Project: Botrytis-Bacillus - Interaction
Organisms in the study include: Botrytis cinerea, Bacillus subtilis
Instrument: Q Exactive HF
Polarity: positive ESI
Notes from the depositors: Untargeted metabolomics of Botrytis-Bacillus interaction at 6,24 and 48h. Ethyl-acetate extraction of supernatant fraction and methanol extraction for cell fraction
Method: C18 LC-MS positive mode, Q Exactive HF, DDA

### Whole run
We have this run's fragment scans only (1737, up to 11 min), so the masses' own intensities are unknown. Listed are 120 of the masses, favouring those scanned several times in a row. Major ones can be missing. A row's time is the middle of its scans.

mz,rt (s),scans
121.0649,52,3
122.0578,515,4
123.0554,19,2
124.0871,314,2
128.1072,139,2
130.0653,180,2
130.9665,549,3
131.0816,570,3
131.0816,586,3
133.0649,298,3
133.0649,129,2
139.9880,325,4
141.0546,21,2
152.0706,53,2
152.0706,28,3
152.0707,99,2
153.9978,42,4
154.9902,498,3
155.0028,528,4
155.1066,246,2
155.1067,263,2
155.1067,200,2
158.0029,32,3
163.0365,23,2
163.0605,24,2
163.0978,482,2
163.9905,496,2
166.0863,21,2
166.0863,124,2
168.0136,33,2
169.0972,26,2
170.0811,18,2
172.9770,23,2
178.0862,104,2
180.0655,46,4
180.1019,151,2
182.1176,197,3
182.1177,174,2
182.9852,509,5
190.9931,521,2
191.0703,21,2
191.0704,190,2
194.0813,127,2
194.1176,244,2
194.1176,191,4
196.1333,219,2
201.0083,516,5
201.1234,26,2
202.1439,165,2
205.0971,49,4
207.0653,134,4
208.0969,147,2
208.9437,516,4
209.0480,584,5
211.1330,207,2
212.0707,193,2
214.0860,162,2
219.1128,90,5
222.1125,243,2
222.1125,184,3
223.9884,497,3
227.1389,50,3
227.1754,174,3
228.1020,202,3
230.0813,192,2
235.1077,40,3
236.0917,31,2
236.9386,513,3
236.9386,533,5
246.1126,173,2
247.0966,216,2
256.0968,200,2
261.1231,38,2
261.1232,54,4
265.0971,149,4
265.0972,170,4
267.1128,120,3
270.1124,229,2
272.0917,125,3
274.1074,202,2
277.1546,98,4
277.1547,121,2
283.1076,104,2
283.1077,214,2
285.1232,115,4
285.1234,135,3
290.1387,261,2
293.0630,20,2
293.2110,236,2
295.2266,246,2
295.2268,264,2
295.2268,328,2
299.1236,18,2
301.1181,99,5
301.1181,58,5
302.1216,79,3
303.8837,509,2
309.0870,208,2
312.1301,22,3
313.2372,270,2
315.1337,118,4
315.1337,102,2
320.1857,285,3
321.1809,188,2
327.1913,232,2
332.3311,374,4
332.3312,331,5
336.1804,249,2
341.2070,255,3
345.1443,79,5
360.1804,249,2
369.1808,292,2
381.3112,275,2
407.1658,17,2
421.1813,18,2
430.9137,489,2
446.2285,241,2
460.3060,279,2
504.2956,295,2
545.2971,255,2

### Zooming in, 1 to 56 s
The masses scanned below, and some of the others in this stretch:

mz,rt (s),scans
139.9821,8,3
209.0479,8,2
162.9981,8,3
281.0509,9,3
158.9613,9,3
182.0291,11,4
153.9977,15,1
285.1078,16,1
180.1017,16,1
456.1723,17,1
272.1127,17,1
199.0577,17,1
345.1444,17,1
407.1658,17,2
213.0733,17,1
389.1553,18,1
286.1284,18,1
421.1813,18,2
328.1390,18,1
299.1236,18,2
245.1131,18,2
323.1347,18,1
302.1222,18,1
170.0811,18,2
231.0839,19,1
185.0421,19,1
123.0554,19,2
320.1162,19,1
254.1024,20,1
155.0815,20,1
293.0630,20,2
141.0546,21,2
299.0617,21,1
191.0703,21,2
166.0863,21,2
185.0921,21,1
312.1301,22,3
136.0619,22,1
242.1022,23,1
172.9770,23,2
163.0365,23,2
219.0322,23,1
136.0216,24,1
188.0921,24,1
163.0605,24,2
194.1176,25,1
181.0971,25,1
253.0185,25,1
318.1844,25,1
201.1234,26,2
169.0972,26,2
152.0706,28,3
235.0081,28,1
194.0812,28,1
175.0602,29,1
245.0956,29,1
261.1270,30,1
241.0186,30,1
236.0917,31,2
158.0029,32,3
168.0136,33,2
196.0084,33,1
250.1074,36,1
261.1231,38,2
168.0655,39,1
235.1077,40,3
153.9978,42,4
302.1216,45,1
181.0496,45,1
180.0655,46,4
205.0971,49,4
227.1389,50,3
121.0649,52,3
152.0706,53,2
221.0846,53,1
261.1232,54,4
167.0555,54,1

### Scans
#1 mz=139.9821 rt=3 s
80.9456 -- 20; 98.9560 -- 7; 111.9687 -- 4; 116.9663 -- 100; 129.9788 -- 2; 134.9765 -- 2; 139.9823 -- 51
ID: Reads as inorganic or metal-containing ion.

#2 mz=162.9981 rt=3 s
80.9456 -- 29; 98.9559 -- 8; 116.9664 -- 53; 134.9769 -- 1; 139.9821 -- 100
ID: Reads as inorganic or metal-containing ion.

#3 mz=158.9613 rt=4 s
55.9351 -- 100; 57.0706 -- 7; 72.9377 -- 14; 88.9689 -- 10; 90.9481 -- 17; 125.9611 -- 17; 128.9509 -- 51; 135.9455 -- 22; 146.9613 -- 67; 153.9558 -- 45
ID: Reads as salt cluster ion.

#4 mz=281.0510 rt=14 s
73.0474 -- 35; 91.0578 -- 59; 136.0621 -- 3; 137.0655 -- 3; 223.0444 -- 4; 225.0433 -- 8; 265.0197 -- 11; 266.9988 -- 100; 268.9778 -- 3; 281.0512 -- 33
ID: Reads as siloxane background ion.

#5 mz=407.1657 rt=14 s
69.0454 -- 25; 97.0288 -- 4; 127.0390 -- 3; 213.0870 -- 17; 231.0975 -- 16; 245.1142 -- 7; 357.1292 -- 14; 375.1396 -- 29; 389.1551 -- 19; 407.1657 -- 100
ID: Ion formula probably C16H27N2O10+. This scan alone may not settle the call.
Structure candidates for C16H26N2O10 [M+H]+, most likely first:
O=C(O)CCC(NC(=O)C1CCCN1CC1(O)OC(CO)C(O)C1O)C(=O)O (in silico) 6%
O=C(O)CCC(NC(=O)C1CCCN1CC(=O)C(O)C(O)C(O)CO)C(=O)O (in silico) 4%
not listed 90%
Peaks:
69.0454 C3H5N2+
97.0288 C5H5O2+
127.0390 C6H7O3+
213.0870 C9H13N2O4+
231.0975 C9H15N2O5+
245.1142 C10H17N2O5+
357.1292 C15H21N2O8+
375.1396 C15H23N2O9+ loss of CH4O
389.1551 C16H25N2O9+ loss of H2O
407.1657 precursor

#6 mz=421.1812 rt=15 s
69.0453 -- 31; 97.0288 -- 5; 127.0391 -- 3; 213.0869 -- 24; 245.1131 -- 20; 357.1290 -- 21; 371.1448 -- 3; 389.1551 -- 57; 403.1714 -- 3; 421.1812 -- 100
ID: Ion formula probably C17H29N2O10+.
Peaks:
69.0453 C3H5N2+
97.0288 C5H5O2+
127.0391 C6H7O3+
213.0869 C9H13N2O4+
245.1131 C10H17N2O5+
357.1290 C15H21N2O8+
371.1448 C16H23N2O8+
389.1551 C16H25N2O9+ loss of CH4O
403.1714 C17H27N2O9+ loss of H2O
421.1812 precursor

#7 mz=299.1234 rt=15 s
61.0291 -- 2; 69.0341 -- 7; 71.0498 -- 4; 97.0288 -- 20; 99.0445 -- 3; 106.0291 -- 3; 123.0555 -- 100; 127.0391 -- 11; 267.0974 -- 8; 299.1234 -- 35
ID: Ion C13H19N2O6+, likely [M]+ of C13H19N2O6; structure open.
Structure candidates for C13H19N2O6 [M]+, most likely first:
COC1OC(C[n+]2cccc(C(N)=O)c2)C(O)C(O)C1O (in silico) 16%
COC1OC(CO)C(O)C(O)C1[n+]1cccc(C(N)=O)c1 (in silico) 4%
not listed 80%
Peaks:
69.0341 C4H5O+
71.0498 C4H7O+
97.0288 C5H5O2+
123.0555 C6H7N2O+
127.0391 C6H7O3+
267.0974 C12H15N2O5+ loss of CH4O
299.1234 precursor

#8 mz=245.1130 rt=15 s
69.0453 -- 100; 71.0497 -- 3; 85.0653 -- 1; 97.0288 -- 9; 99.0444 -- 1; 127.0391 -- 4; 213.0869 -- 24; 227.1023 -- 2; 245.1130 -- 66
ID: Ion formula probably C10H17N2O5+.
Peaks:
69.0453 C3H5N2+
97.0288 C5H5O2+
127.0391 C6H7O3+
213.0869 C9H13N2O4+ loss of CH4O
245.1130 precursor

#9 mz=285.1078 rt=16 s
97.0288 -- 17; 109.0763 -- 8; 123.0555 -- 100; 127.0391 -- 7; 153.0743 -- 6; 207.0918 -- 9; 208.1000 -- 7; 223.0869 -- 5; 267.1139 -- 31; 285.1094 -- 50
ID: Composition C12H17N2O6+; not identified further. This scan alone may not settle the call.
Structure candidates for C12H17N2O6 [M]+, most likely first:
NC(=O)c1ccc[n+](C2OC(CO)C(O)C(O)C2O)c1 (in silico) 10%
NC(=O)c1ccc[n+](CC2OC(O)C(O)C(O)C2O)c1 (in silico) 4%
not listed 86%
Peaks:
97.0288 C5H5O2+
109.0763 C6H9N2+
123.0555 C6H7N2O+
127.0391 C6H7O3+
285.1094 precursor

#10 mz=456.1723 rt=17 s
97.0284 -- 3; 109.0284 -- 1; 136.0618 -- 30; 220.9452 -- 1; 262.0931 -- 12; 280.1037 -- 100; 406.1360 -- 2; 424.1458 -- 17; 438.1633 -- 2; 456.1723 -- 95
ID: Losses from the precursor: CH4O to 424.1458. Fragments with one fitting formula: 136.0618 C5H6N5+. Possible markers: 136.0618 (protonated adenine). Formula candidates: C18H26N5O9+, score 0.22.

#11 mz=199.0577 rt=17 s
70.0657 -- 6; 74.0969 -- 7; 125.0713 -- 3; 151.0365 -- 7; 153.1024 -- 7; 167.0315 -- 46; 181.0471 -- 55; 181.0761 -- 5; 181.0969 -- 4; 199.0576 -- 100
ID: Losses from the precursor: H2O to 181.0471, CH4O to 167.0315. Fragments with one fitting formula: 125.0713 C6H9N2O+.

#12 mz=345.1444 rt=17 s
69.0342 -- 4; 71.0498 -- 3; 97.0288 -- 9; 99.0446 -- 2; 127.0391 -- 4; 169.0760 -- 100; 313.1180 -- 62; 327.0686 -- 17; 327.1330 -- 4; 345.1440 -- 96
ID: Ion C18H21N2O5+, likely [M+H]+ of C18H20N2O5; structure open.
Peaks:
97.0288 C5H5O2+
169.0760 C11H9N2+
313.1180 C17H17N2O4+ loss of CH4O
345.1440 precursor

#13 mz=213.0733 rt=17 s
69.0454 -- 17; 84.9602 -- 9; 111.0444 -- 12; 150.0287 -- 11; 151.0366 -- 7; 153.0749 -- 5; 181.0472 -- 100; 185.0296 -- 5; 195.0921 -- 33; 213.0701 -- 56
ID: Losses from the precursor: CH4O to 181.0472.

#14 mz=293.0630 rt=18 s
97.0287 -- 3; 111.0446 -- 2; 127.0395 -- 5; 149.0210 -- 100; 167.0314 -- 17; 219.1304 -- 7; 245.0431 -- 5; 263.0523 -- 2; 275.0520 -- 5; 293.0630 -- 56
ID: Ion formula probably C12H14NaO7+.
Structure candidates for C12H14O7 [M+Na]+, most likely first:
OCc1ccc(C(O)OC(O)c2ccc(CO)o2)o1 (in silico) 13%
not listed 87%
Peaks:
127.0395 C6H7O3+
149.0210 C6H6NaO3+
167.0314 C6H8NaO4+
245.0431 C11H10NaO5+ loss of CH4O2
293.0630 precursor

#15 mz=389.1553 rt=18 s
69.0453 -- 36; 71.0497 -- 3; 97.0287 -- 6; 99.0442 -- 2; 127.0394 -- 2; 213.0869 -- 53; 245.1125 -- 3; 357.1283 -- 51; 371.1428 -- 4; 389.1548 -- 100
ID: Ion formula probably C16H25N2O9+. This ion alone may not settle the call.
Peaks:
69.0453 C3H5N2+
97.0287 C5H5O2+
99.0442 C5H7O2+
127.0394 C6H7O3+
213.0869 C9H13N2O4+
389.1548 precursor

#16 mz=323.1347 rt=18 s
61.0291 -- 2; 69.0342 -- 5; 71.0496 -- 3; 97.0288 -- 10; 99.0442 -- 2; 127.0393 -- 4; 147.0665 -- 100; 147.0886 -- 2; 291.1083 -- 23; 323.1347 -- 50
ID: Ion formula probably C14H19N4O5+.
Peaks:
69.0342 C4H5O+
97.0288 C5H5O2+
127.0393 C6H7O3+
323.1347 precursor

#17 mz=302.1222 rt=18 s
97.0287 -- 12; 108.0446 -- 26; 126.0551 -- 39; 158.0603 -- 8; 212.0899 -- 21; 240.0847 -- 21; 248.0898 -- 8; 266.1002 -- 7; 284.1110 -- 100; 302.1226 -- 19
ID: Ion C11H21NNaO7+, likely [M+Na]+ of C11H21NO7; structure open. This scan alone may not settle the call.
Structure candidates for C11H21NO7 [M+Na]+, most likely first:
CC(C)C(NC(C=O)C(O)C(O)C(O)CO)C(=O)O 11%
CC(C)C(NC1OC(CO)C(O)C(O)C1O)C(=O)O 6%
not listed 83%
Peaks:
97.0287 C5H5O2+
108.0446 C6H6NO+
126.0551 C6H8NO2+
158.0603 C10H8NO+
212.0899 C8H15NNaO4+ loss of C3H6O3
240.0847 C9H15NNaO5+ loss of C2H6O2
284.1110 C11H19NNaO6+ loss of H2O
302.1226 precursor

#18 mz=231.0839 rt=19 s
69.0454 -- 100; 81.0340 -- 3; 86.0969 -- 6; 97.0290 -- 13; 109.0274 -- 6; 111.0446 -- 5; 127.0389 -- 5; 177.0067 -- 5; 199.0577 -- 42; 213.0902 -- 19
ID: Ion formula probably C8H16NaO6+. This scan alone may not settle the call.

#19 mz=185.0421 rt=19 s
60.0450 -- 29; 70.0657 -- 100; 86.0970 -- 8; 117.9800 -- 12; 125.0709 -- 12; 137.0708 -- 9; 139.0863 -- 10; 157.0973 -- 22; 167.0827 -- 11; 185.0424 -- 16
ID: Unknown.

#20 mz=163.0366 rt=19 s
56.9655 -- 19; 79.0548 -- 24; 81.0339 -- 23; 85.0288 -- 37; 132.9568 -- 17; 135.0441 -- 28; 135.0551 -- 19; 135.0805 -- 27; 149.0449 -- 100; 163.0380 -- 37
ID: Composition C7H8NaO3+; not identified further. This ion alone may not settle the call.

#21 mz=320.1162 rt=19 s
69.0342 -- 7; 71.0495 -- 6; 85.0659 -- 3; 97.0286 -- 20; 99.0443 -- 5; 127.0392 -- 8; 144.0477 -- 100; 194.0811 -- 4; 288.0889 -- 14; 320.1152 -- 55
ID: Formula candidates: C13H22NO6S+, score 0.80. If right, neutral C13H21NO6S, [M+H]+. Assuming C13H22NO6S+: fragments: 144.0477 C6H10NOS+, 127.0392 C6H7O3+, 99.0443 C5H7O2+, 97.0286 C5H5O2+, 71.0495 C4H7O+, 69.0342 C4H5O+.

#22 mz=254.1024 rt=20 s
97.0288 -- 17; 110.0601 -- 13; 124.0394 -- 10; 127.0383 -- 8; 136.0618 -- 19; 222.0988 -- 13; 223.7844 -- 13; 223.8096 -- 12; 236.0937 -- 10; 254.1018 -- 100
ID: Composition C12H16NO5+; not identified further. This scan alone may not settle the call.

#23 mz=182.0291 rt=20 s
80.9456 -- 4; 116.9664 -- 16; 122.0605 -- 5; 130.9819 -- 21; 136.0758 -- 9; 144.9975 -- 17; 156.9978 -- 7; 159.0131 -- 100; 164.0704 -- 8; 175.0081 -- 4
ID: Reads as inorganic or metal-containing ion. This scan alone may not settle the call.

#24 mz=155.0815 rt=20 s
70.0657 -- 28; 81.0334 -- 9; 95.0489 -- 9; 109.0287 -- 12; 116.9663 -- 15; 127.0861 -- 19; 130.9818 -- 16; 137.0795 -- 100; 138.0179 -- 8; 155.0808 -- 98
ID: Composition C7H11N2O2+; not identified further.

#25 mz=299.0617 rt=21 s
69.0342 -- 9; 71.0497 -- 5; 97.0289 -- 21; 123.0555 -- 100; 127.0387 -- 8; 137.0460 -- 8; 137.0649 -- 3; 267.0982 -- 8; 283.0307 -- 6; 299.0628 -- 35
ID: Formula candidates: C13H16ClN2O2S+, score 0.72. If right, neutral C13H15ClN2O2S, [M+H]+. Assuming C13H16ClN2O2S+: assigned product ions: 283.0307 C12H12ClN2O2S+, 123.0555 C6H7N2O+, 97.0289 C5H5O2+, 71.0497 C4H7O+, 69.0342 C4H5O+.

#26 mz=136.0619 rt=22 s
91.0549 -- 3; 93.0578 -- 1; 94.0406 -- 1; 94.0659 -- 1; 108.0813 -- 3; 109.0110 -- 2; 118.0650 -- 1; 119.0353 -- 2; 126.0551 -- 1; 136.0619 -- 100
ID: Composition C5H6N5+; not identified further.

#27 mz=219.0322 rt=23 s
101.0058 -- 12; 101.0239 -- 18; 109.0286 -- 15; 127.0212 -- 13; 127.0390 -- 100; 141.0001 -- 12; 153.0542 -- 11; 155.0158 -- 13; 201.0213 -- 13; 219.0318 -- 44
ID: Ion formula probably C8H11O5S+.
Peaks:
101.0058 C4H5OS+
101.0239 C4H5O3+
109.0286 C6H5O2+
127.0212 C6H7OS+ loss of C2H4O4
127.0390 C6H7O3+ loss of C2H4O2S
141.0001 C6H5O2S+ loss of C2H6O3
153.0542 C8H9O3+ loss of H2O2S
155.0158 C7H7O2S+ loss of CH2O2 + H2O
201.0213 C8H9O4S+ loss of H2O
219.0318 precursor

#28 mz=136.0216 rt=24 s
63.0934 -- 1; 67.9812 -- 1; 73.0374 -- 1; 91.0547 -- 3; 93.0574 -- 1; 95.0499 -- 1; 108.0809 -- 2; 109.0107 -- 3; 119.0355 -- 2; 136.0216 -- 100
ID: Ion formula probably C7H6NS+.

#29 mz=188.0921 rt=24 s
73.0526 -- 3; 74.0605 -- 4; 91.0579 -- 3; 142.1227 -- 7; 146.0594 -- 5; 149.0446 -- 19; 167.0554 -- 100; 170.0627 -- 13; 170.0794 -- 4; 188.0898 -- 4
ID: Reads as siloxane background ion.

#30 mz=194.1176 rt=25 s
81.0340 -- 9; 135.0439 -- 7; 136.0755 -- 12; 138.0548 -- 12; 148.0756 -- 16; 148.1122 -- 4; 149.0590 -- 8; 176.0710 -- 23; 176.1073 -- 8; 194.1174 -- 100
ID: Ion C11H16NO2+, likely [M+H]+ of C11H15NO2; structure open.
Structure candidates for C11H15NO2 [M+H]+, most likely first:
Butyl 4-aminobenzoate, CCCCOC(=O)c1ccc(N)cc1 6%
4-(Butylamino)benzoic acid, CCCCNc1ccc(C(=O)O)cc1 4%
not listed 90%
Peaks:
81.0340 C5H5O+
135.0439 C8H7O2+ loss of C3H9N
136.0755 C8H10NO+ loss of C3H6O
138.0548 C7H8NO2+ loss of C4H8
148.0756 C9H10NO+ loss of C2H6O
148.1122 C10H14N+ loss of CH2O2
176.1073 C11H14NO+ loss of H2O
194.1174 precursor

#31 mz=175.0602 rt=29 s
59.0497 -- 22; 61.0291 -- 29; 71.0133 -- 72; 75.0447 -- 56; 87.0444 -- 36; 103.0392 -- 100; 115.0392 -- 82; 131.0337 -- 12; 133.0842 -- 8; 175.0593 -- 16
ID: Composition C7H11O5+; not identified further.
Peaks:
59.0497 C3H7O+
61.0291 C2H5O2+
71.0133 C3H3O2+
75.0447 C3H7O2+
87.0444 C4H7O2+ loss of C3H4O3
103.0392 C4H7O3+ loss of C3H4O2
115.0392 C5H7O3+ loss of C2H4O2
131.0337 C5H7O4+ loss of C2H4O
175.0593 precursor

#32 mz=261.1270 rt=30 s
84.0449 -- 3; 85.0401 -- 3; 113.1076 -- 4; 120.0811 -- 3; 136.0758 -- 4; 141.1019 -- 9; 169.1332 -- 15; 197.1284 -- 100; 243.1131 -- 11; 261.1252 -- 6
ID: Ion C11H21N2O3S+, likely [M+H]+ of C11H20N2O3S; structure open.
Peaks:
141.1019 C7H13N2O+
169.1332 C9H17N2O+ loss of C2H4O2S
197.1284 C10H17N2O2+ loss of CH4OS
261.1252 precursor

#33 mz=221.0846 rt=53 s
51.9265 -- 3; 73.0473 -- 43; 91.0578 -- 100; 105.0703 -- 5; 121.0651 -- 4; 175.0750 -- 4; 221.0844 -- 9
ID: Reads as metal adduct ion. This scan alone may not settle the call.

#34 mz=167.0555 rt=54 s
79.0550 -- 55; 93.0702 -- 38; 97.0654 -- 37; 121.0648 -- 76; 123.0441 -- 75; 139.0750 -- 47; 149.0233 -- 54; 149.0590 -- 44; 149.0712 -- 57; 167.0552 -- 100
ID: Reads as inorganic or metal-containing ion. This scan alone may not settle the call.

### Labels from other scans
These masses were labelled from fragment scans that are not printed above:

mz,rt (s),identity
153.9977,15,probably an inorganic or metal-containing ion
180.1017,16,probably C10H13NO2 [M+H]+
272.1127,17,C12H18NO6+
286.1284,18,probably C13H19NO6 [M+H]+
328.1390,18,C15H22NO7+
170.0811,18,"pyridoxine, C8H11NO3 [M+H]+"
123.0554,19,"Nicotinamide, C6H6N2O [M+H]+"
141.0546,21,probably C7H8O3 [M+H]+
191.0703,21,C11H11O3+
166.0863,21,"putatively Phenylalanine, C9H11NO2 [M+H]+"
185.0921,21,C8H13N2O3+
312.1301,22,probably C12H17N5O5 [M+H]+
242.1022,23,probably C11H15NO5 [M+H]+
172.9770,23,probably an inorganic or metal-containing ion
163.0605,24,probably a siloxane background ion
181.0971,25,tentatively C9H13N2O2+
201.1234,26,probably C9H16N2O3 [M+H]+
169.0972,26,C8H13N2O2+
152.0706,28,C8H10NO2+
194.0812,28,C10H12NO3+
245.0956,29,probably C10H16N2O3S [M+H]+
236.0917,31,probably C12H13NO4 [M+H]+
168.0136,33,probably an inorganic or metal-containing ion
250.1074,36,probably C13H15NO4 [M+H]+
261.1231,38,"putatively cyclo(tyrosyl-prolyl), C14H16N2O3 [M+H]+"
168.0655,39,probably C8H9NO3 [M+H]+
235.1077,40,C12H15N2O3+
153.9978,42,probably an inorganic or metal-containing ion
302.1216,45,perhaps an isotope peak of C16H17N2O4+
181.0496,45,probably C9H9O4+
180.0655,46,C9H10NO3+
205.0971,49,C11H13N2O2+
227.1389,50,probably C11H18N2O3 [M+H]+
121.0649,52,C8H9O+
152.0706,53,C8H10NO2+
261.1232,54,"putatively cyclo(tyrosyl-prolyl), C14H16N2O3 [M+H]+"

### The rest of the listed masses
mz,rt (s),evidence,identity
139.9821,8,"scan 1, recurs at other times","probably an inorganic or metal-containing ion (perhaps background, or a peak's tail)"
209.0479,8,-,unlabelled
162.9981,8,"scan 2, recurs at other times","probably an inorganic or metal-containing ion (perhaps background, or a peak's tail)"
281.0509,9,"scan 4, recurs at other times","probably a siloxane background ion (perhaps background, or a peak's tail)"
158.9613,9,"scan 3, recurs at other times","probably a salt cluster ion (perhaps background, or a peak's tail)"
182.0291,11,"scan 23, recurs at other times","probably an inorganic or metal-containing ion (perhaps background, or a peak's tail)"
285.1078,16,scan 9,probably C12H17N2O6+
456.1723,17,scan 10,unlabelled
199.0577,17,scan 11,unlabelled
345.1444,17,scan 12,probably C18H20N2O5 [M+H]+
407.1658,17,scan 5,tentatively C16H27N2O10+
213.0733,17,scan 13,unlabelled
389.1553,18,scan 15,tentatively C16H25N2O9+
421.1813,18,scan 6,tentatively C17H29N2O10+
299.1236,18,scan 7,probably C13H19N2O6 [M]+
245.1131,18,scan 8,tentatively C10H17N2O5+
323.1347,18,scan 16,tentatively C14H19N4O5+
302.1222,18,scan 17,probably C11H21NO7 [M+Na]+
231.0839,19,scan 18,tentatively C8H16NaO6+
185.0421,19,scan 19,unlabelled
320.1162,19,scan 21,unlabelled
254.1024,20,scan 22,probably C12H16NO5+
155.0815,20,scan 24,probably C7H11N2O2+
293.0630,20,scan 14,tentatively C12H14NaO7+
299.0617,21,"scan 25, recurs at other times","unlabelled (perhaps background, or a peak's tail)"
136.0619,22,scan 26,probably C5H6N5+
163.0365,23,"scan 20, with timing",probably [M+Na]+ of the molecule that gives 141.0546 (C7H8O3)
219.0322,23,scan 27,tentatively C8H11O5S+
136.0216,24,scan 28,tentatively C7H6NS+
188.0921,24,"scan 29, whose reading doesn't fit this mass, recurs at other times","unlabelled (perhaps background, or a peak's tail)"
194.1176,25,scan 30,probably C11H15NO2 [M+H]+
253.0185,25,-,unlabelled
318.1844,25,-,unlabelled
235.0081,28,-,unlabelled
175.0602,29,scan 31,C7H11O5+
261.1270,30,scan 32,probably C11H20N2O3S [M+H]+
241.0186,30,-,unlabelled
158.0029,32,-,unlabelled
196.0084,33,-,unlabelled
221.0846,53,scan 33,probably a metal adduct ion
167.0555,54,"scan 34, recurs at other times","probably an inorganic or metal-containing ion (perhaps background, or a peak's tail)"

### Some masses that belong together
- At 21 s, 2 masses probably come from one molecule, C7H8O3: 141.0546 [M+H]+ and 163.0365 [M+Na]+.